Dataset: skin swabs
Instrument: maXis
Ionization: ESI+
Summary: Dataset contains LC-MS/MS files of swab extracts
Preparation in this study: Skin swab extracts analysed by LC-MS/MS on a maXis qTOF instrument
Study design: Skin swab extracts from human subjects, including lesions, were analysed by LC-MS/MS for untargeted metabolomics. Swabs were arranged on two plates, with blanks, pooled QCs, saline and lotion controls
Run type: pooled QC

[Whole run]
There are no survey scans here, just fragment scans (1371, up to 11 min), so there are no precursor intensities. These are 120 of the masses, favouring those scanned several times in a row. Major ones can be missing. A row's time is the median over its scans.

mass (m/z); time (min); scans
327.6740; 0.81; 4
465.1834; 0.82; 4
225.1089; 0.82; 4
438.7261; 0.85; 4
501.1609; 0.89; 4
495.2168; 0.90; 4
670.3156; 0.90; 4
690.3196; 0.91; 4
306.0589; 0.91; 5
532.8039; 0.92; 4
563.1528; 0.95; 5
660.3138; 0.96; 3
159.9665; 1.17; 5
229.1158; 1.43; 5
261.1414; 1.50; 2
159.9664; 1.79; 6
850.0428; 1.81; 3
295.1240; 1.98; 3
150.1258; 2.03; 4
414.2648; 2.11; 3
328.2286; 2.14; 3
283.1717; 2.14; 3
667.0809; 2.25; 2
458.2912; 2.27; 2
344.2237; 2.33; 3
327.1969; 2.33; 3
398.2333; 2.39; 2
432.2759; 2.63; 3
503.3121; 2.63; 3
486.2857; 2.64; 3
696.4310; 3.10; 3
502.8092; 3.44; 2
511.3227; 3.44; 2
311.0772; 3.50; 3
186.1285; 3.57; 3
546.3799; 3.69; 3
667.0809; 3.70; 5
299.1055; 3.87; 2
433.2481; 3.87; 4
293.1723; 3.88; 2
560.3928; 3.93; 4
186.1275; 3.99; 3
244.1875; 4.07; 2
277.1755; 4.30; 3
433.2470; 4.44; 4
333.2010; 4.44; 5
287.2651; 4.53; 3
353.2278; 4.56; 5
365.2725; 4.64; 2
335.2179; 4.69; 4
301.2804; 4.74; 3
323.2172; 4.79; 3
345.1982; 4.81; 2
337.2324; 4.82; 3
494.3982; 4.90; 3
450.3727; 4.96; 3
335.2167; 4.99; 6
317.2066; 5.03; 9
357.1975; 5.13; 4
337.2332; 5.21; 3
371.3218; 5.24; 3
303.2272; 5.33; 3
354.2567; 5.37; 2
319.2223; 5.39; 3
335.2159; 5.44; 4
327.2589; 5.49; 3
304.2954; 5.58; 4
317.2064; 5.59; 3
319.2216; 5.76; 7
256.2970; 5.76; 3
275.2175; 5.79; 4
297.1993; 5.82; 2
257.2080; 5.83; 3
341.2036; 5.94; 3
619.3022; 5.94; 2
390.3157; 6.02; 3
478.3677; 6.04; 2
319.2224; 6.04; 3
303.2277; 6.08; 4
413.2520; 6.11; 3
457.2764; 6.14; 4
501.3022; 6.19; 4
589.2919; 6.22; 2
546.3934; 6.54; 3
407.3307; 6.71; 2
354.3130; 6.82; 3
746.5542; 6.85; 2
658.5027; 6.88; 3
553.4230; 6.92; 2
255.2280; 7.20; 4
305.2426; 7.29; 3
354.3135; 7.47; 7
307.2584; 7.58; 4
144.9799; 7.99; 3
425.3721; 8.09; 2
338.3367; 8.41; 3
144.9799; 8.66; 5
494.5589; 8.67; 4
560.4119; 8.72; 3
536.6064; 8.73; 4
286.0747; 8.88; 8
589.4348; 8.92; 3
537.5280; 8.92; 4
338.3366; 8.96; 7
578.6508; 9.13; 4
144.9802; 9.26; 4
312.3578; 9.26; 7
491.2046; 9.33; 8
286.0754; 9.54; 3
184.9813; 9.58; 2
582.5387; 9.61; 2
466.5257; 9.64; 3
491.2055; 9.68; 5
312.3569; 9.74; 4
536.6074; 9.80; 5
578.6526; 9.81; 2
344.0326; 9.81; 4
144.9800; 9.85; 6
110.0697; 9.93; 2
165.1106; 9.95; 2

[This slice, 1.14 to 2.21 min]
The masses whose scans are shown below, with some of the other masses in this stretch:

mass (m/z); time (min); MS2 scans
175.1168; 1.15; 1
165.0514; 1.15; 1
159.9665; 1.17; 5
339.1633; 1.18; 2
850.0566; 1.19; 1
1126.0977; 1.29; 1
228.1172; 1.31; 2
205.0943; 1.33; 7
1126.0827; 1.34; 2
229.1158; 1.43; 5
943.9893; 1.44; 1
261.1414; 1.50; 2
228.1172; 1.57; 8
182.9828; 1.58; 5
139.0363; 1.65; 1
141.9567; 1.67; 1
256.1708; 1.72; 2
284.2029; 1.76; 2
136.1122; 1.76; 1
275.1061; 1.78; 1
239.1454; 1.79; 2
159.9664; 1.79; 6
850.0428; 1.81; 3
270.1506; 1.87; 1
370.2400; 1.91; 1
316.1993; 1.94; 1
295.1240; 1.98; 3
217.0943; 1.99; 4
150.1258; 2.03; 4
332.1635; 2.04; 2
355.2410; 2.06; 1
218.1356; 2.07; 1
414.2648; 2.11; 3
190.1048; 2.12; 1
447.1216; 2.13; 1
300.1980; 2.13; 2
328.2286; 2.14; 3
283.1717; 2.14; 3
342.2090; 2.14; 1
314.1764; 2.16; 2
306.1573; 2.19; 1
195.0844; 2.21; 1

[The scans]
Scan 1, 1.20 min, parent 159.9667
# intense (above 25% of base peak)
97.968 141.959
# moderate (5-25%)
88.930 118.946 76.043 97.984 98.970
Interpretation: Likely inorganic or metal-containing ion. Estimated probability 0.80.

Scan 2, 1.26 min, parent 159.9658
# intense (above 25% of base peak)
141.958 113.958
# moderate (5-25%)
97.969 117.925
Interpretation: Likely inorganic or metal-containing ion. This scan alone may not settle the call. Estimated probability 0.78.

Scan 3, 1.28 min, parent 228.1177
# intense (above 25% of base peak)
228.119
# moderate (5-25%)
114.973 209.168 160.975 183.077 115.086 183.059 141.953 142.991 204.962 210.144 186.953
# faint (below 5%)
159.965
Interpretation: Composition C9H19NNaO4+; not identified further. This ion alone may not settle the call.

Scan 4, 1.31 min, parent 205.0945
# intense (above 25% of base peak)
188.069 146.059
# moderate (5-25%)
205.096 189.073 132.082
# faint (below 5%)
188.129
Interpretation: [M+H]+ of C11H12N2O2, probably Tryptophan, NC(Cc1c[nH]c2ccccc12)C(=O)O. Estimated probability 0.82. Likely class: Indoles and derivatives.
Annotated peaks: 132.082 C9H10N+ (piece *Cc1c[nH]c2ccccc12); 146.059 C9H8NO+; 188.069 C11H10NO2+; 205.096 C11H13N2O2+ precursor
Chance of each structure for C11H12N2O2 [M+H]+: Tryptophan, NC(Cc1c[nH]c2ccccc12)C(=O)O (82%); something else (18%)

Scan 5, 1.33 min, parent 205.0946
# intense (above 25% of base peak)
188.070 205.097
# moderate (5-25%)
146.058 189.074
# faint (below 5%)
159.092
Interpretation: [M+H]+ of C11H12N2O2, probably Tryptophan, NC(Cc1c[nH]c2ccccc12)C(=O)O. Estimated probability 0.83. Likely class: Indoles and derivatives.
Annotated peaks: 146.058 C9H8NO+; 159.092 C10H11N2+ tryptophan immonium; 188.070 C11H10NO2+; 205.097 C11H13N2O2+ precursor
Chance of each structure for C11H12N2O2 [M+H]+: Tryptophan, NC(Cc1c[nH]c2ccccc12)C(=O)O (83%); something else (17%)

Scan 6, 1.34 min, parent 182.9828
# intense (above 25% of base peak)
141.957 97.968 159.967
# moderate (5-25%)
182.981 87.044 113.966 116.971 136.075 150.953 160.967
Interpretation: Likely inorganic or metal-containing ion. Estimated probability 0.80.

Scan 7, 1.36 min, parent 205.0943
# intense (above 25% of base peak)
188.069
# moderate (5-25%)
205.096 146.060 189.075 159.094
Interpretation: [M+H]+ of C11H12N2O2, probably Tryptophan, NC(Cc1c[nH]c2ccccc12)C(=O)O. Estimated probability 0.83.
Annotated peaks: 146.060 C9H8NO+; 188.069 C11H10NO2+; 205.096 C11H13N2O2+ precursor
Chance of each structure for C11H12N2O2 [M+H]+: Tryptophan, NC(Cc1c[nH]c2ccccc12)C(=O)O (83%); something else (17%)

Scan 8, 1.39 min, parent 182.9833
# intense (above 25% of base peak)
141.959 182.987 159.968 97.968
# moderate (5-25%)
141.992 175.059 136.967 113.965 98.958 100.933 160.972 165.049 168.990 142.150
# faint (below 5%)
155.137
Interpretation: Likely inorganic or metal-containing ion. Estimated probability 0.80.

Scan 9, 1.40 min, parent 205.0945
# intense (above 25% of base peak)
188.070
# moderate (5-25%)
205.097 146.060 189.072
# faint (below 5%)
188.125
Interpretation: [M+H]+ of C11H12N2O2, probably Tryptophan, NC(Cc1c[nH]c2ccccc12)C(=O)O. Estimated probability 0.83. Likely class: Indoles and derivatives.
Annotated peaks: 146.060 C9H8NO+; 188.070 C11H10NO2+; 205.097 C11H13N2O2+ precursor
Chance of each structure for C11H12N2O2 [M+H]+: Tryptophan, NC(Cc1c[nH]c2ccccc12)C(=O)O (83%); something else (17%)

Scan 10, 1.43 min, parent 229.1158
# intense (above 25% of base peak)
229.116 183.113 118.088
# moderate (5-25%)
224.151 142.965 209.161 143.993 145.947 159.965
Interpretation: Composition C10H17N2O4+; not identified further. This scan alone may not settle the call.

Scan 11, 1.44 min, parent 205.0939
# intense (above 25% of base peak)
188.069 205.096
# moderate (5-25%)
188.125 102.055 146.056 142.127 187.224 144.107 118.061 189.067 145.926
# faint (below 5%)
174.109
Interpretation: Best ion formula, uncertain: C9H14N2NaO2+. This ion alone may not settle the call. Estimated probability 0.56.
Annotated peaks: 102.055 C4H8NO2+; 118.061 C6H9NNa+; 146.056 C7H9NNaO+; 188.069 C9H11NNaO2+; 205.096 C9H14N2NaO2+ precursor

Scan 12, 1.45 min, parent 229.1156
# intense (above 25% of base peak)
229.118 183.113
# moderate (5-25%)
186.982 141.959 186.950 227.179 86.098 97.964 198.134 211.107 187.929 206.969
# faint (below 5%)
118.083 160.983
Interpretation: Ion C10H17N2O4+, likely [M+H]+ of C10H16N2O4; structure open. Estimated probability 0.79. Likely class: Carboxylic acids and derivatives. This scan alone may not settle the call.
Annotated peaks: 86.098 C5H12N+; 183.113 C9H15N2O2+; 211.107 C10H15N2O3+; 229.118 C10H17N2O4+ precursor

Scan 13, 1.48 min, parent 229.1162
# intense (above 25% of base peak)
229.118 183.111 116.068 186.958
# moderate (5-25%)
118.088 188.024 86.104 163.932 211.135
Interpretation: Composition C10H17N2O4+; not identified further. This scan alone may not settle the call.

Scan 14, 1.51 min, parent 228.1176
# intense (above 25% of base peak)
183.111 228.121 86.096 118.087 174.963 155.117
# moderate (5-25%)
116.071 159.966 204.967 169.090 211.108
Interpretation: Best ion formula, uncertain: C9H19NNaO4+. This ion alone may not settle the call.

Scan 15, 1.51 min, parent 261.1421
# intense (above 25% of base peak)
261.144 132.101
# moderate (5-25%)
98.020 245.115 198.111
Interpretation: Tentatively gamma-Glutamylleucine, CC(C)CC(NC(=O)CCC(N)C(=O)O)C(=O)O or a related isomer (C11H20N2O5, [M+H]+). This scan alone may not settle the call. Estimated probability 0.59.
Annotated peaks: 132.101 C6H14NO2+; 198.111 C10H16NO3+; 245.115 C10H17N2O5+; 261.144 C11H21N2O5+ precursor

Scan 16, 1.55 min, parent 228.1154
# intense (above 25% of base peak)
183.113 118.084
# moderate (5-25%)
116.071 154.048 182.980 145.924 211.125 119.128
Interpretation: Not annotated.

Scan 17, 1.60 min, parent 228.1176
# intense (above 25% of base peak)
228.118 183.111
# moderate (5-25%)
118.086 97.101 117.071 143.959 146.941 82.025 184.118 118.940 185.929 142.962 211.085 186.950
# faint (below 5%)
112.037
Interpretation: Best ion formula, uncertain: C9H19NNaO4+. This ion alone may not settle the call.

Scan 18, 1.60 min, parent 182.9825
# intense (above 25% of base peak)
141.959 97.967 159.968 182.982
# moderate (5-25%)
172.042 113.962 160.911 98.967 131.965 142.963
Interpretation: Likely inorganic or metal-containing ion. Estimated probability 0.80.

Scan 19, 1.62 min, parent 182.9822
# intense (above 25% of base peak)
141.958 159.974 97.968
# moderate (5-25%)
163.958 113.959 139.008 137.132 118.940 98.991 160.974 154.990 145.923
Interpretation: Likely inorganic or metal-containing ion. Estimated probability 0.80.

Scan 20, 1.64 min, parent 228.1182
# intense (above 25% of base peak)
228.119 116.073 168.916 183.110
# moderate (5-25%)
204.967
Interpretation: Best ion formula, uncertain: C9H19NNaO4+. This ion alone may not settle the call. Some main peaks are unassigned, so the spectrum may be mixed.

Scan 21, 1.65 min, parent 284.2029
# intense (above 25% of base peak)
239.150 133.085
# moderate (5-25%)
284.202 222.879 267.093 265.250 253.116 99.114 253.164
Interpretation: Best ion formula, uncertain: C12H30NO6+. This scan alone may not settle the call. Estimated probability 0.77.
Annotated peaks: 133.085 C6H13O3+; 239.150 C10H23O6+; 253.164 C11H25O6+
Chance of each structure for C12H26O6 [M+NH4]+: 3,6,9,12,15-Pentaoxaheptadecan-1-ol, CCOCCOCCOCCOCCOCCO (39%); something else (61%)

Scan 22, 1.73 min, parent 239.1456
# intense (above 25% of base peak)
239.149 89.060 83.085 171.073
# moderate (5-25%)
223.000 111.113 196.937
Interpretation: Low-mass fragments fit 89.060 C4H9O2+, 83.085 C6H11+. Often a marker: 89.060 (polyethylene glycol unit); isomers are possible.

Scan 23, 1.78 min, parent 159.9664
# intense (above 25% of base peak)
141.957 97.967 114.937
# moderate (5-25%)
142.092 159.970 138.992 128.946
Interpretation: Likely inorganic or metal-containing ion. Estimated probability 0.80.

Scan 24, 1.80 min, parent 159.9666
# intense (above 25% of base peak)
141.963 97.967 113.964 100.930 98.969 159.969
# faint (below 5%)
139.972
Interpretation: Likely inorganic or metal-containing ion. This scan alone may not settle the call. Estimated probability 0.78.

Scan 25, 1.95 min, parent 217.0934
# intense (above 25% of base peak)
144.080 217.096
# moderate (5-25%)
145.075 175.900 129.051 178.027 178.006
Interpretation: Best ion formula, uncertain: C10H14N2NaO2+. This scan alone may not settle the call. Estimated probability 0.74.

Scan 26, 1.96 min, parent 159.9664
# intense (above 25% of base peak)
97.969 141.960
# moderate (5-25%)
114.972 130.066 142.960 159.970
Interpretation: Likely inorganic or metal-containing ion. This scan alone may not settle the call. Estimated probability 0.73.

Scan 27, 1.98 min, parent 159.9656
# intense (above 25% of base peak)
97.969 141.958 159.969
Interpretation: Likely inorganic or metal-containing ion. This scan alone may not settle the call. Estimated probability 0.77.

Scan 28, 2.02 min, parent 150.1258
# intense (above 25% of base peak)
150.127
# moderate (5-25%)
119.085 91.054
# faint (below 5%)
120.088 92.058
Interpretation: Composition C10H16N+; not identified further. Estimated probability 0.92. Likely class: Benzene and substituted derivatives.
Annotated peaks: 91.054 C7H7+; 119.085 C9H11+; 150.127 C10H16N+ precursor

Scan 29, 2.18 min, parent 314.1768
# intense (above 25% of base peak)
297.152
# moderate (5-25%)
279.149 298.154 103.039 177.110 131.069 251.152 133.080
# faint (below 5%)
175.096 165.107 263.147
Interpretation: Ion C12H28NO8+, likely [M+NH4]+ of C12H24O8; structure open. Estimated probability 0.93.
Annotated peaks: 103.039 C4H7O3+; 131.069 C6H11O3+; 177.110 C8H17O4+; 251.152 C11H23O6+; 297.152 C12H25O8+

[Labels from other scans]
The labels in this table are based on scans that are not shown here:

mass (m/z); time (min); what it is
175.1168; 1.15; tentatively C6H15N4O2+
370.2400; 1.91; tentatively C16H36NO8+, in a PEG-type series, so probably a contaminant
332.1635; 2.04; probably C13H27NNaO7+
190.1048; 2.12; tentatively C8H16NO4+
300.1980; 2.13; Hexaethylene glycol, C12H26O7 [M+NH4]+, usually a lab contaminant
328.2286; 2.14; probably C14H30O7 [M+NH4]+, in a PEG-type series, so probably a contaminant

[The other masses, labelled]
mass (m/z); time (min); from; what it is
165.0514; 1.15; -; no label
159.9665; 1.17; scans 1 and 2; probably an inorganic or metal-containing ion
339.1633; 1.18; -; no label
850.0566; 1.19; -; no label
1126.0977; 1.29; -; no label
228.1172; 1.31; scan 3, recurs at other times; probably C9H19NNaO4+ (perhaps background, or a peak's tail)
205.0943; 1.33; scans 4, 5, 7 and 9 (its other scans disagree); likely Tryptophan, C11H12N2O2 [M+H]+
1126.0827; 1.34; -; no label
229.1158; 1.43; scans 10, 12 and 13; probably C10H16N2O4 [M+H]+
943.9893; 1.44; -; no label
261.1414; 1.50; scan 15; tentatively gamma-Glutamylleucine or an isomer, C11H20N2O5 [M+H]+
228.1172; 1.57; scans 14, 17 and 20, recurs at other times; tentatively C9H19NNaO4+ (perhaps background, or a peak's tail)
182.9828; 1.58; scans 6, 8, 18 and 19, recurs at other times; probably an inorganic or metal-containing ion (perhaps background, or a peak's tail)
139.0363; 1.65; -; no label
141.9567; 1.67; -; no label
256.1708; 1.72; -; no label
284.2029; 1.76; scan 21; tentatively C12H30NO6+
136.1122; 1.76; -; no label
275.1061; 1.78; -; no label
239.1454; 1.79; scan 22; no label
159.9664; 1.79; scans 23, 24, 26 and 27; probably an inorganic or metal-containing ion
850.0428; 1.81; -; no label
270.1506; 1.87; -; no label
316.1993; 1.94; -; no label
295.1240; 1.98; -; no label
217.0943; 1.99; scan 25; tentatively C10H14N2NaO2+
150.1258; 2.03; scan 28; C10H16N+
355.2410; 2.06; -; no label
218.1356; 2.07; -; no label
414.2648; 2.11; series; probably a PEG-type polymer or detergent, one of a series with steps of C2H4O
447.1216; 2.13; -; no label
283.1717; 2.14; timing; probably [M+H]+ of the molecule that gives 300.1980 (Hexaethylene glycol), usually a lab contaminant
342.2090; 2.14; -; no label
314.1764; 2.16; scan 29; probably C12H24O8 [M+NH4]+
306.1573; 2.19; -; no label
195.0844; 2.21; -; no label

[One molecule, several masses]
- At 2.13 min, 2 masses probably come from one molecule, Hexaethylene glycol (C12H26O7), usually a lab contaminant: 300.1980 [M+NH4]+ and 283.1717 [M+H]+.